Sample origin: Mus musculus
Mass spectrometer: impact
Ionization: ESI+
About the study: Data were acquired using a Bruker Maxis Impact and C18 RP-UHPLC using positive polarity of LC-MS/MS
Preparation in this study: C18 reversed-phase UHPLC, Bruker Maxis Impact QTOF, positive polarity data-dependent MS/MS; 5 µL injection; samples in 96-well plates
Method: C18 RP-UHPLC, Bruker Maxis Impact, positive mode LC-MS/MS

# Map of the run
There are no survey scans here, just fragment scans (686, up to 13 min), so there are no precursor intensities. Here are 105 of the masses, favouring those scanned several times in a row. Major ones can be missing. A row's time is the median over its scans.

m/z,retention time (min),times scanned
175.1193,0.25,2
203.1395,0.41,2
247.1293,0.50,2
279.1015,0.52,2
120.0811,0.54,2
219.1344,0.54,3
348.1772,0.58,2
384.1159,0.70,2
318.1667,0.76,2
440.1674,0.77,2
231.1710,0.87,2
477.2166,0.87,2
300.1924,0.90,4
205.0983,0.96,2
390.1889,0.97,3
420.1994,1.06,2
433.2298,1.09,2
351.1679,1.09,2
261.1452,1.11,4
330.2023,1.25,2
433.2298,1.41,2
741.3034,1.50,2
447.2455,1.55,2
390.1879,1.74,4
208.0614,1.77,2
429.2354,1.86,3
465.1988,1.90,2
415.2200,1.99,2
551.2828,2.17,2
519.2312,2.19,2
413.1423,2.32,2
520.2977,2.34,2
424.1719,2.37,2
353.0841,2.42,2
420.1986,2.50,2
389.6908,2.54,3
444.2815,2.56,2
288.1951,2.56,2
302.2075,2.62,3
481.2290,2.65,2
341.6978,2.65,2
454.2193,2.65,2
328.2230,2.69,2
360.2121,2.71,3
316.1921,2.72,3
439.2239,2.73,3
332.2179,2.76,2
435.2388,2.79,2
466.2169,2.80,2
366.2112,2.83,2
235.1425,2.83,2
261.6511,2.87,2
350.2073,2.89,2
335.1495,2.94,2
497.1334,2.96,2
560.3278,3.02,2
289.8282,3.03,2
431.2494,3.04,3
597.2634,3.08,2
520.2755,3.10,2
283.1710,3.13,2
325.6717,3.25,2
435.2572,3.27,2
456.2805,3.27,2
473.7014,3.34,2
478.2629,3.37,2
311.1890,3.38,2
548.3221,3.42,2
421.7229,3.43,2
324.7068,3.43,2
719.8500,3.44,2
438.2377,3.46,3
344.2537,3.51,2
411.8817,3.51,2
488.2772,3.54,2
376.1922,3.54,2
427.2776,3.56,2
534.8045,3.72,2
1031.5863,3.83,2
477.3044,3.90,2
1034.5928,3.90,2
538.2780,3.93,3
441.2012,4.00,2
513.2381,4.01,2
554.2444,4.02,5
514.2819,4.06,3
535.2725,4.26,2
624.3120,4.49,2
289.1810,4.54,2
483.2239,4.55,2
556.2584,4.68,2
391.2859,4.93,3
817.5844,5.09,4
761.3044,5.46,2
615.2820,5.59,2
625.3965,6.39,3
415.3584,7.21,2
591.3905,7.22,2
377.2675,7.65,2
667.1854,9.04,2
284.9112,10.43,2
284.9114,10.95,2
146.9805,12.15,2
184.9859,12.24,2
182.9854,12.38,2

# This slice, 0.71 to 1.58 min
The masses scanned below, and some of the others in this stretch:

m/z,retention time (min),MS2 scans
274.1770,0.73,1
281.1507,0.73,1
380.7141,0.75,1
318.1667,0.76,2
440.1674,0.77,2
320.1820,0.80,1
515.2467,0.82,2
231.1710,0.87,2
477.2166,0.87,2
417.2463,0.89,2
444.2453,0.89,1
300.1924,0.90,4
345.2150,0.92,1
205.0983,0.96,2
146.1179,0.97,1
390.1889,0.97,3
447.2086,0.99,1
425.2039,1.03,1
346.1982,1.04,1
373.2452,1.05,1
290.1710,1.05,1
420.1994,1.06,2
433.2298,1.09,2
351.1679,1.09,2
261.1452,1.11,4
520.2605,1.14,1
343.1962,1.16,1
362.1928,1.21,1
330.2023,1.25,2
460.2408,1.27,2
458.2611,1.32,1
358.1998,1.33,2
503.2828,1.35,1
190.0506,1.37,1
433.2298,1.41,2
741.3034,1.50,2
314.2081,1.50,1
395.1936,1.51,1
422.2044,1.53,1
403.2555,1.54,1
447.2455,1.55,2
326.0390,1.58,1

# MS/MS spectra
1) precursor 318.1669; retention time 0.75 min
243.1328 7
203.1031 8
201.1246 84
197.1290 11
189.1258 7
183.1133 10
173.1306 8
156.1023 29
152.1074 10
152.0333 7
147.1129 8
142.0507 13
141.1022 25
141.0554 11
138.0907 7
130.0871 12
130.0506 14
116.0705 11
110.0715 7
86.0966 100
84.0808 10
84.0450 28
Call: C13H24N3O6+; most likely C13H23N3O6 as [M+H]+. No structure assigned.
Peaks: 203.1031 = C8H15N2O4+; 201.1246 = C9H17N2O3+; 197.1290 = C10H17N2O2+; 183.1133 = C9H15N2O2+; 156.1023 = C8H14NO2+; 152.1074 = C9H14NO+; 147.1129 = C6H15N2O2+; 142.0507 = C6H8NO3+; 141.1022 = C7H13N2O+; 141.0554 = C7H9O3+; 138.0907 = C8H12NO+; 130.0871 = C6H12NO2+; 130.0506 = C5H8NO3+; 116.0705 = C5H10NO2+; 110.0715 = C5H8N3+; 86.0966 = C5H12N+; 84.0808 = C5H10N+; 84.0450 = C4H6NO+

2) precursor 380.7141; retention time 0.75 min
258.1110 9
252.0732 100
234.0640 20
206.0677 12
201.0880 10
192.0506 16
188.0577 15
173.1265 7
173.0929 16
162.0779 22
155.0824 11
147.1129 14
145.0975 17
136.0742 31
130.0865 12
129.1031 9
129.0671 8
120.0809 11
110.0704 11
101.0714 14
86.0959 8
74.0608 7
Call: Low-mass fragments fit 147.1129 C6H15N2O2+, 101.0714 C4H9N2O+, 86.0959 C5H12N+, 74.0608 C3H8NO+.

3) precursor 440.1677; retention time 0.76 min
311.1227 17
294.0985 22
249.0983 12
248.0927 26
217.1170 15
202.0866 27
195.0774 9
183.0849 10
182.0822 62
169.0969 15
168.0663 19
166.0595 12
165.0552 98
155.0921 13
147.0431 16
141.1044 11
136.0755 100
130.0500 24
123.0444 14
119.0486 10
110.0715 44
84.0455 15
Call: C19H26N3O9+; most likely C19H25N3O9 as [M+H]+. No structure assigned. Class: Carboxylic acids and derivatives.
Peaks: 294.0985 = C14H16NO6+; 248.0927 = C13H14NO4+; 202.0866 = C12H12NO2+; 195.0774 = C9H11N2O3+; 182.0822 = C9H12NO3+; 169.0969 = C8H13N2O2+; 168.0663 = C8H10NO3+; 165.0552 = C9H9O3+; 147.0431 = C7H5N3O+•; 136.0755 = C8H10NO+; 130.0500 = C5H8NO3+; 123.0444 = C7H7O2+; 119.0486 = C8H7O+; 110.0715 = C5H8N3+; 84.0455 = C4H6NO+
Candidates for C19H25N3O9 [M+H]+, with the chance of each: NC(CCC(=O)NC(CCC(=O)NC(Cc1ccc(O)cc1)C(=O)O)C(=O)O)C(=O)O (in silico) 0.15; NC(CCC(=O)NC(CCC(=O)O)C(=O)NC(Cc1ccc(O)cc1)C(=O)O)C(=O)O (in silico) 0.03; none of these 0.82

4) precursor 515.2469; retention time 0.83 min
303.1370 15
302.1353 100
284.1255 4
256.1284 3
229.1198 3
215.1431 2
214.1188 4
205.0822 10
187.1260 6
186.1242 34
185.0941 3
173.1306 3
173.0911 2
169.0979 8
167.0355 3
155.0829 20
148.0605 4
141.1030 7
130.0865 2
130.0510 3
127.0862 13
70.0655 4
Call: C21H35N6O9+; most likely C21H34N6O9 as [M+H]+. No structure assigned. Class: Carboxylic acids and derivatives.
Peaks: 302.1353 = C12H20N3O6+; 284.1255 = C12H18N3O5+; 214.1188 = C9H16N3O3+; 205.0822 = C7H13N2O5+; 186.1242 = C8H16N3O2+; 169.0979 = C8H13N2O2+; 155.0829 = C7H11N2O2+; 141.1030 = C7H13N2O+; 127.0862 = C6H11N2O+
Candidates for C21H34N6O9 [M+H]+, with the chance of each: CC(C)C(NC(=O)C(N)CC(N)=O)C(=O)N1CCCC1C(=O)NCC(=O)NC(CCC(=O)O)C(=O)O (in silico) 0.21; none of these 0.79

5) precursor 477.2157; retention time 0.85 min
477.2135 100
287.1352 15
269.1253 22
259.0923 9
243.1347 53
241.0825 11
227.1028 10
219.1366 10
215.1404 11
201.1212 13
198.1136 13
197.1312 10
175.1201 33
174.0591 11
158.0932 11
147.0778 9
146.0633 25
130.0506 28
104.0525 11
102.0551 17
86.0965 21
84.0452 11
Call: Low-mass fragments fit 130.0506 C5H8NO3+, 102.0551 C4H8NO2+, 86.0965 C5H12N+, 84.0452 C4H6NO+. Often a marker: 86.0965 (leucine or isoleucine immonium), 84.0452 (glutamate or glutamine fragment); isomers are possible.

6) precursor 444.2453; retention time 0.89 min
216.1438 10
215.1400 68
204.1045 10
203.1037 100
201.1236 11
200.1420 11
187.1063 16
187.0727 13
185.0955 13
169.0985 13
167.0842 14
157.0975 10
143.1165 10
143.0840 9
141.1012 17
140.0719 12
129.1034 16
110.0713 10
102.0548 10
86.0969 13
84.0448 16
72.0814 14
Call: Ion formula probably C19H34N5O7+. This spectrum alone may not be enough to confirm it.
Peaks: 215.1400 = C10H19N2O3+; 203.1037 = C8H15N2O4+; 201.1236 = C9H17N2O3+; 187.0727 = C7H11N2O4+; 169.0985 = C8H13N2O2+; 157.0975 = C7H13N2O2+; 140.0719 = C7H10NO2+; 110.0713 = C5H8N3+; 102.0548 = C4H8NO2+; 86.0969 = C5H12N+; 84.0448 = C4H6NO+; 72.0814 = C4H10N+

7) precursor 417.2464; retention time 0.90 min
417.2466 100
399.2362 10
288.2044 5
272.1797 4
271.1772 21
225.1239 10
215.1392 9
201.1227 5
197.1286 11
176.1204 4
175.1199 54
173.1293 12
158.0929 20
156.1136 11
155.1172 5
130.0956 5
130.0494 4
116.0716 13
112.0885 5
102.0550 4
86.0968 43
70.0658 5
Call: C17H33N6O6+; most likely C17H32N6O6 as [M+H]+. No structure assigned. Class: Polypeptides.
Peaks: 417.2466 = precursor; 399.2362 = C17H31N6O5+ (loss of H2O); 288.2044 = C12H26N5O3+; 271.1772 = C12H23N4O3+; 225.1239 = C11H17N2O3+; 215.1392 = C10H19N2O3+; 197.1286 = C10H17N2O2+; 175.1199 = C6H15N4O2+; 173.1293 = C8H17N2O2+; 158.0929 = C6H12N3O2+; 156.1136 = C7H14N3O+; 130.0494 = C5H8NO3+; 116.0716 = C5H10NO2+; 102.0550 = C4H8NO2+; 86.0968 = C5H12N+; 70.0658 = C4H8N+

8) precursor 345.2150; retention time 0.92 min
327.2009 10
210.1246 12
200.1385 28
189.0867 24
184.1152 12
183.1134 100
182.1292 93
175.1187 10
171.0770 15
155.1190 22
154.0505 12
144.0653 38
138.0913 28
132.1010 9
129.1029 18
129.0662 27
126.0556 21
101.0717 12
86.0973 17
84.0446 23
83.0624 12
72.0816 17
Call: Tentatively Gln-Val-Val, CC(C)C(NC(=O)C(NC(=O)C(N)CCC(N)=O)C(C)C)C(=O)O or a related isomer (C15H28N4O5, [M+H]+).
Peaks: 210.1246 = C10H16N3O2+; 200.1385 = C9H18N3O2+; 189.0867 = C7H13N2O4+; 183.1134 = C9H15N2O2+; 182.1292 = C9H16N3O+; 175.1187 = C6H15N4O2+; 171.0770 = C7H11N2O3+; 155.1190 = C8H15N2O+; 154.0505 = C7H8NO3+; 144.0653 = C6H10NO3+; 138.0913 = C8H12NO+; 129.0662 = C5H9N2O2+; 126.0556 = C6H8NO2+; 101.0717 = C4H9N2O+; 86.0973 = C5H12N+; 84.0446 = C4H6NO+; 72.0816 = C4H10N+
Candidates for C15H28N4O5 [M+H]+, with the chance of each: Gln-Val-Val, CC(C)C(NC(=O)C(NC(=O)C(N)CCC(N)=O)C(C)C)C(=O)O 0.39; none of these 0.61

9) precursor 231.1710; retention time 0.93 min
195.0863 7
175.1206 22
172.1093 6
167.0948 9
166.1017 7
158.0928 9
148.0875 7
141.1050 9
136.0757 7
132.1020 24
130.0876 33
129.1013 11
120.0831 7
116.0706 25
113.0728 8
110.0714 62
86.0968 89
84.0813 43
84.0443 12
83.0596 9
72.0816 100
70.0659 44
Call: Tentatively H-Ile-Val-OH, CCC(C)C(N)C(=O)NC(C(=O)O)C(C)C or a related isomer (C11H22N2O3, [M+H]+). Class: Carboxylic acids and derivatives. This scan alone may not settle the call.
Peaks: 136.0757 = C8H10NO+; 132.1020 = C6H14NO2+ (loss of C5H9NO); 130.0876 = C6H12NO2+; 116.0706 = C5H10NO2+; 86.0968 = C5H12N+; 84.0813 = C5H10N+; 84.0443 = C4H6NO+; 83.0596 = C4H7N2+; 72.0816 = C4H10N+; 70.0659 = C4H8N+
Candidates for C11H22N2O3 [M+H]+, with the chance of each: H-Ile-Val-OH, CCC(C)C(N)C(=O)NC(C(=O)O)C(C)C 0.10; Leucylvaline, CC(C)CC(N)C(=O)NC(C(=O)O)C(C)C 0.08; none of these 0.82

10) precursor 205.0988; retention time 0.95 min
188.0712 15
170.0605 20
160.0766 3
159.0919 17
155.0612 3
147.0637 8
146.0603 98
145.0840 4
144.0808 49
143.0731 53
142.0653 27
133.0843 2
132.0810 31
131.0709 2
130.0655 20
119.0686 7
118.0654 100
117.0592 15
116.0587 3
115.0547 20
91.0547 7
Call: [M+H]+ of Tryptophan (C11H12N2O2); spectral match. c1(CC(N)C(=O)O)c[nH]c2ccccc12. Compound class: Organoheterocyclic compounds > Indoles and derivatives.
Peaks: 188.0712 = C11H10NO2+ (loss of NH3); 170.0605 = C11H8NO+ (loss of H2O + NH3); 159.0919 = C10H11N2+ tryptophan immonium; 146.0603 = C9H8NO+ (loss of C2H5NO); 144.0808 = C10H10N+ (loss of CH3NO2); 143.0731 = C10H9N+•; 142.0653 = C10H8N+ (loss of CH5NO2); 132.0810 = C9H10N+ (*Cc1c[nH]c2ccccc12); 130.0655 = C9H8N+ indolylmethyl (quinolinium); 118.0654 = C8H8N+ (*c1c[nH]c2ccccc12); 115.0547 = C9H7+ (loss of C2H6N2O2); 91.0547 = C7H7+

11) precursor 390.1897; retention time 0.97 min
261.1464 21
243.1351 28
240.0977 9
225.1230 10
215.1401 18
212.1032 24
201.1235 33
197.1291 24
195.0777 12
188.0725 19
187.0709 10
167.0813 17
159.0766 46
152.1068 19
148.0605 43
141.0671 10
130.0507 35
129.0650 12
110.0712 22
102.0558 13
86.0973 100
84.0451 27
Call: C16H28N3O8+; most likely C16H27N3O8 as [M+H]+. No structure assigned.
Peaks: 261.1464 = C11H21N2O5+; 243.1351 = C11H19N2O4+; 240.0977 = C10H14N3O4+; 225.1230 = C11H17N2O3+; 215.1401 = C10H19N2O3+; 212.1032 = C9H14N3O3+; 201.1235 = C9H17N2O3+; 197.1291 = C10H17N2O2+; 195.0777 = C9H11N2O3+; 187.0709 = C7H11N2O4+; 167.0813 = C8H11N2O2+; 159.0766 = C6H11N2O3+; 152.1068 = C9H14NO+; 148.0605 = C5H10NO4+; 141.0671 = C6H9N2O2+; 130.0507 = C5H8NO3+; 110.0712 = C5H8N3+; 102.0558 = C4H8NO2+; 86.0973 = C5H12N+; 84.0451 = C4H6NO+

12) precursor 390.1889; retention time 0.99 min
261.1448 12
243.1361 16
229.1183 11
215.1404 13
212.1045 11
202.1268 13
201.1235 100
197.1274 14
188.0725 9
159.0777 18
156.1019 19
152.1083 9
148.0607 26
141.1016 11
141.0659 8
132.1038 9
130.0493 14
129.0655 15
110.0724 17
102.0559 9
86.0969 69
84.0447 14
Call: C16H28N3O8+; most likely C16H27N3O8 as [M+H]+. No structure assigned.
Peaks: 261.1448 = C11H21N2O5+; 243.1361 = C11H19N2O4+; 229.1183 = C10H17N2O4+; 215.1404 = C10H19N2O3+; 212.1045 = C9H14N3O3+; 201.1235 = C9H17N2O3+; 159.0777 = C6H11N2O3+; 156.1019 = C8H14NO2+; 152.1083 = C9H14NO+; 148.0607 = C5H10NO4+; 141.1016 = C7H13N2O+; 141.0659 = C6H9N2O2+; 130.0493 = C5H8NO3+; 129.0655 = C5H9N2O2+; 110.0724 = C5H8N3+; 102.0559 = C4H8NO2+; 86.0969 = C5H12N+; 84.0447 = C4H6NO+

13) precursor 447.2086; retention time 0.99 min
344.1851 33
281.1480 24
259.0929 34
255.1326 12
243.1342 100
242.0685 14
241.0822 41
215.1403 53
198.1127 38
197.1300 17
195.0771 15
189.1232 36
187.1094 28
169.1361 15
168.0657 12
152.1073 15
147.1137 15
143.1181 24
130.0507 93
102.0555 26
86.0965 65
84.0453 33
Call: Low-mass fragments fit 130.0507 C5H8NO3+, 102.0555 C4H8NO2+, 86.0965 C5H12N+, 84.0453 C4H6NO+. Often a marker: 86.0965 (leucine or isoleucine immonium), 84.0453 (glutamate or glutamine fragment); isomers are possible.

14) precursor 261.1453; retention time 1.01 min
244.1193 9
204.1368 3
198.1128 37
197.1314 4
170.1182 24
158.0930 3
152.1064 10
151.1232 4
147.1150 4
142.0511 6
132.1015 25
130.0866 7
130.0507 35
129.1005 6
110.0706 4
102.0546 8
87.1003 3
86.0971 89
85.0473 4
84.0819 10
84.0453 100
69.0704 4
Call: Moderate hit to gamma-Glutamylleucine, CC(C)CC(NC(=O)CCC(N)C(=O)O)C(=O)O; C11H20N2O5 as [M+H]+. The formula is firmer than the structure. (Carboxylic acids and derivatives).
Peaks: 198.1128 = C10H16NO3+ (loss of CH5NO2); 170.1182 = C9H16NO2+ (loss of C2H5NO3); 152.1064 = C9H14NO+; 142.0511 = C6H8NO3+; 132.1015 = C6H14NO2+; 130.0507 = C5H8NO3+; 86.0971 = C5H12N+; 84.0453 = C4H6NO+

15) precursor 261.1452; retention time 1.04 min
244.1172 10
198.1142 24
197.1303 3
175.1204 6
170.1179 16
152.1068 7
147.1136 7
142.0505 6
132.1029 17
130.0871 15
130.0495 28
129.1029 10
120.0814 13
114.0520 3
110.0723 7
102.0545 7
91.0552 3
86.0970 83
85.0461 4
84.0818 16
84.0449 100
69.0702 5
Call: Tentative: gamma-Glutamylleucine (C11H20N2O5, [M+H]+), CC(C)CC(NC(=O)CCC(N)C(=O)O)C(=O)O, or a close isomer. (Organic acids and derivatives / Carboxylic acids and derivatives).
Peaks: 198.1142 = C10H16NO3+ (loss of CH5NO2); 170.1179 = C9H16NO2+ (loss of C2H5NO3); 152.1068 = C9H14NO+; 142.0505 = C6H8NO3+; 132.1029 = C6H14NO2+; 130.0495 = C5H8NO3+; 86.0970 = C5H12N+; 84.0449 = C4H6NO+

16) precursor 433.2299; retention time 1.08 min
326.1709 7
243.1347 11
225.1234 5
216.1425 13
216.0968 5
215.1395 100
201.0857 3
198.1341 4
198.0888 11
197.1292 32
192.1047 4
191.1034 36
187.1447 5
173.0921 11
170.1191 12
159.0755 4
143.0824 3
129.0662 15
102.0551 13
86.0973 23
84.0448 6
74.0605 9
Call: C18H33N4O8+; most likely C18H32N4O8 as [M+H]+. No structure assigned.
Peaks: 326.1709 = C15H24N3O5+; 243.1347 = C11H19N2O4+; 225.1234 = C11H17N2O3+; 215.1395 = C10H19N2O3+; 198.0888 = C8H12N3O3+; 197.1292 = C10H17N2O2+; 191.1034 = C7H15N2O4+; 187.1447 = C9H19N2O2+; 173.0921 = C7H13N2O3+; 170.1191 = C9H16NO2+; 129.0662 = C5H9N2O2+; 102.0551 = C4H8NO2+; 86.0973 = C5H12N+; 84.0448 = C4H6NO+; 74.0605 = C3H8NO+

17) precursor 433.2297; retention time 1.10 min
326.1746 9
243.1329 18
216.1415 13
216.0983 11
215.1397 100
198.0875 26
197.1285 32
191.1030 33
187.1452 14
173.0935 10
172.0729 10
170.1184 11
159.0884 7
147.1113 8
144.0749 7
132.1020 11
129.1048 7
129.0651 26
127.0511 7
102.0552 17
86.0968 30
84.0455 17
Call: C18H33N4O8+; most likely C18H32N4O8 as [M+H]+. No structure assigned.
Peaks: 216.0983 = C8H14N3O4+; 215.1397 = C10H19N2O3+; 198.0875 = C8H12N3O3+; 197.1285 = C10H17N2O2+; 191.1030 = C7H15N2O4+; 187.1452 = C9H19N2O2+; 173.0935 = C7H13N2O3+; 172.0729 = C6H10N3O3+; 170.1184 = C9H16NO2+; 159.0884 = C5H11N4O2+; 132.1020 = C6H14NO2+; 127.0511 = C5H7N2O2+; 102.0552 = C4H8NO2+; 86.0968 = C5H12N+; 84.0455 = C4H6NO+

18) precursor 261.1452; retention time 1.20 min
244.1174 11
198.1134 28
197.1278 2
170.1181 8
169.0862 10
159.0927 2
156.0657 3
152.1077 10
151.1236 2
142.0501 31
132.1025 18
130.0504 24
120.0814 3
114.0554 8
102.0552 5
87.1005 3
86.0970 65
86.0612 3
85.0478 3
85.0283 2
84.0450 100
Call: [M+H]+ of C11H20N2O5: gamma-Glutamylleucine, CC(C)CC(NC(=O)CCC(N)C(=O)O)C(=O)O, or an isomer much like it. Class: Carboxylic acids and derivatives.
Peaks: 244.1174 = C11H18NO5+ (loss of NH3); 198.1134 = C10H16NO3+ (loss of CH5NO2); 170.1181 = C9H16NO2+ (loss of C2H5NO3); 169.0862 = C9H13O3+ (loss of C2H8N2O2); 152.1077 = C9H14NO+; 142.0501 = C6H8NO3+; 132.1025 = C6H14NO2+; 130.0504 = C5H8NO3+; 114.0554 = C5H8NO2+; 102.0552 = C4H8NO2+; 86.0970 = C5H12N+; 84.0450 = C4H6NO+
Candidates for C11H20N2O5 [M+H]+, with the chance of each: gamma-Glutamylleucine, CC(C)CC(NC(=O)CCC(N)C(=O)O)C(=O)O 0.48; gamma-Glu-Ile, CCC(C)C(NC(=O)CCC(N)C(=O)O)C(=O)O 0.05; CC(C)CC(NC(CCC(N)=O)C(=O)O)C(=O)O 0.04; Glu-Leu, CC(C)CC(NC(=O)C(N)CCC(=O)O)C(=O)O 0.03; none of these 0.40

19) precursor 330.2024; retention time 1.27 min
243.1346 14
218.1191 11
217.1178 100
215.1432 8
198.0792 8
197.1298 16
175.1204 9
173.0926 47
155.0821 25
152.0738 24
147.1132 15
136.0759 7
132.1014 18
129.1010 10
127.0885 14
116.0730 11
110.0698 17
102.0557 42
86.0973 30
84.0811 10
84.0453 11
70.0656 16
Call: C15H28N3O5+; most likely C15H27N3O5 as [M+H]+. No structure assigned.
Peaks: 243.1346 = C11H19N2O4+ (loss of C4H9NO); 217.1178 = C9H17N2O4+; 197.1298 = C10H17N2O2+; 173.0926 = C7H13N2O3+; 155.0821 = C7H11N2O2+; 147.1132 = C6H15N2O2+; 136.0759 = C8H10NO+; 132.1014 = C6H14NO2+; 102.0557 = C4H8NO2+; 86.0973 = C5H12N+; 84.0811 = C5H10N+; 84.0453 = C4H6NO+; 70.0656 = C4H8N+
Candidates for C15H27N3O5 [M+H]+, with the chance of each: Ile-Pro-Thr, CCC(C)C(N)C(=O)N1CCCC1C(=O)NC(C(=O)O)C(C)O 0.08; Leu-Thr-Pro, CC(C)CC(N)C(=O)NC(C(=O)N1CCCC1C(=O)O)C(C)O 0.04; none of these 0.88

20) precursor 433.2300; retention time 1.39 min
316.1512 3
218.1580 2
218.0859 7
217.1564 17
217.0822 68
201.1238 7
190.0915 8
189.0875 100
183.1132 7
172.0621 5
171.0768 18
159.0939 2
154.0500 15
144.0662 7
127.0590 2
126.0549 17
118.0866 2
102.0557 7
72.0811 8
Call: C18H33N4O8+; most likely C18H32N4O8 as [M+H]+. No structure assigned.
Peaks: 217.1564 = C10H21N2O3+; 217.0822 = C8H13N2O5+; 201.1238 = C9H17N2O3+; 189.0875 = C7H13N2O4+; 183.1132 = C9H15N2O2+; 171.0768 = C7H11N2O3+; 154.0500 = C7H8NO3+; 144.0662 = C6H10NO3+; 126.0549 = C6H8NO2+; 102.0557 = C4H8NO2+; 72.0811 = C4H10N+
Candidates for C18H32N4O8 [M+H]+, with the chance of each: CC(C)C(NC(=O)C(NC(=O)C(CCC(=O)O)NC(=O)C(N)CO)C(C)C)C(=O)O (in silico) 0.18; none of these 0.82

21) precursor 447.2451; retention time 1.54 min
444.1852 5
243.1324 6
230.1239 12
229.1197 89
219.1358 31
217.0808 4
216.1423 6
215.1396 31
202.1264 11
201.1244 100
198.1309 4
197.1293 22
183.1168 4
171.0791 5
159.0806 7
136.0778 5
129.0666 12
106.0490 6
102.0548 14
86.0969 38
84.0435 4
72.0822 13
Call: C19H35N4O8+; most likely C19H34N4O8 as [M+H]+. No structure assigned. Class: Polypeptides.
Peaks: 229.1197 = C10H17N2O4+; 219.1358 = C9H19N2O4+; 215.1396 = C10H19N2O3+; 201.1244 = C9H17N2O3+; 197.1293 = C10H17N2O2+; 183.1168 = C14H15+; 159.0806 = C11H11O+; 129.0666 = C5H9N2O2+; 102.0548 = C4H8NO2+; 86.0969 = C5H12N+
Candidates for C19H34N4O8 [M+H]+, with the chance of each: CC(C)CC(NC(=O)C(CCC(=O)O)NC(=O)C(N)C(C)C)C(=O)NC(CO)C(=O)O (in silico) 0.12; CCC(C)C(NC(=O)C(CCC(=O)O)NC(=O)C(N)C(C)C)C(=O)NC(CO)C(=O)O (in silico) 0.05; none of these 0.83

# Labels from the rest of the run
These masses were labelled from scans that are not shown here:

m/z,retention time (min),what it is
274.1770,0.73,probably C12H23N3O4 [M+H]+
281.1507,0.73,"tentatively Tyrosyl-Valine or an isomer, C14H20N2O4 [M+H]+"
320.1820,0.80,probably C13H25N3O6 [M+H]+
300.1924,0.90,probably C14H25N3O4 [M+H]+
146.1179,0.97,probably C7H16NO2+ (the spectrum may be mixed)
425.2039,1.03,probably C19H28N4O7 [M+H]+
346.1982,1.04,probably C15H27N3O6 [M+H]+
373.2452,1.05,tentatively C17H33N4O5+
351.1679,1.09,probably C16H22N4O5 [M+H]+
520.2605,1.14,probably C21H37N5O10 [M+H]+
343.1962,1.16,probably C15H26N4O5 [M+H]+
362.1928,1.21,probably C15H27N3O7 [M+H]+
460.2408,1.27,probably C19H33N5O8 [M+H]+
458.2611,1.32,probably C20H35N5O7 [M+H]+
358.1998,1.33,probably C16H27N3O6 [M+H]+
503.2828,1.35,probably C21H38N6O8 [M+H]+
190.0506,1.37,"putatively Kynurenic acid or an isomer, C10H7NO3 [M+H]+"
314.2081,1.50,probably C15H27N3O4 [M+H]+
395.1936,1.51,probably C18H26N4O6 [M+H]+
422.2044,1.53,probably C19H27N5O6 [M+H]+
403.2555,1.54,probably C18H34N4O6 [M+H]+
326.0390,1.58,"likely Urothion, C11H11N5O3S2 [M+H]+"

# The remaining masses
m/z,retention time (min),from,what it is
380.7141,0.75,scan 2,not assigned
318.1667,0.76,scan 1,probably C13H23N3O6 [M+H]+
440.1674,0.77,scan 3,probably C19H25N3O9 [M+H]+
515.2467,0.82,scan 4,probably C21H34N6O9 [M+H]+
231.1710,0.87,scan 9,"tentatively H-Ile-Val-OH or an isomer, C11H22N2O3 [M+H]+"
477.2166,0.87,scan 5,not assigned
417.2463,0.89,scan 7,probably C17H32N6O6 [M+H]+
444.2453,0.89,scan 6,tentatively C19H34N5O7+
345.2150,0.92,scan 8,"tentatively Gln-Val-Val or an isomer, C15H28N4O5 [M+H]+"
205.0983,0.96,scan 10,"putatively Tryptophan, C11H12N2O2 [M+H]+"
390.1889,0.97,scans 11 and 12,probably C16H27N3O8 [M+H]+
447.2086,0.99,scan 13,not assigned
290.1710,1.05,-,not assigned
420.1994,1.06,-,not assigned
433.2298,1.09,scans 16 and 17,probably C18H32N4O8 [M+H]+
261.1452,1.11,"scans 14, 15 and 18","gamma-Glutamylleucine or an isomer, C11H20N2O5 [M+H]+"
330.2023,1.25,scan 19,probably C15H27N3O5 [M+H]+
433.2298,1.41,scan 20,probably C18H32N4O8 [M+H]+
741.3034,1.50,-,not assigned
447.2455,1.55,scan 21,probably C19H34N4O8 [M+H]+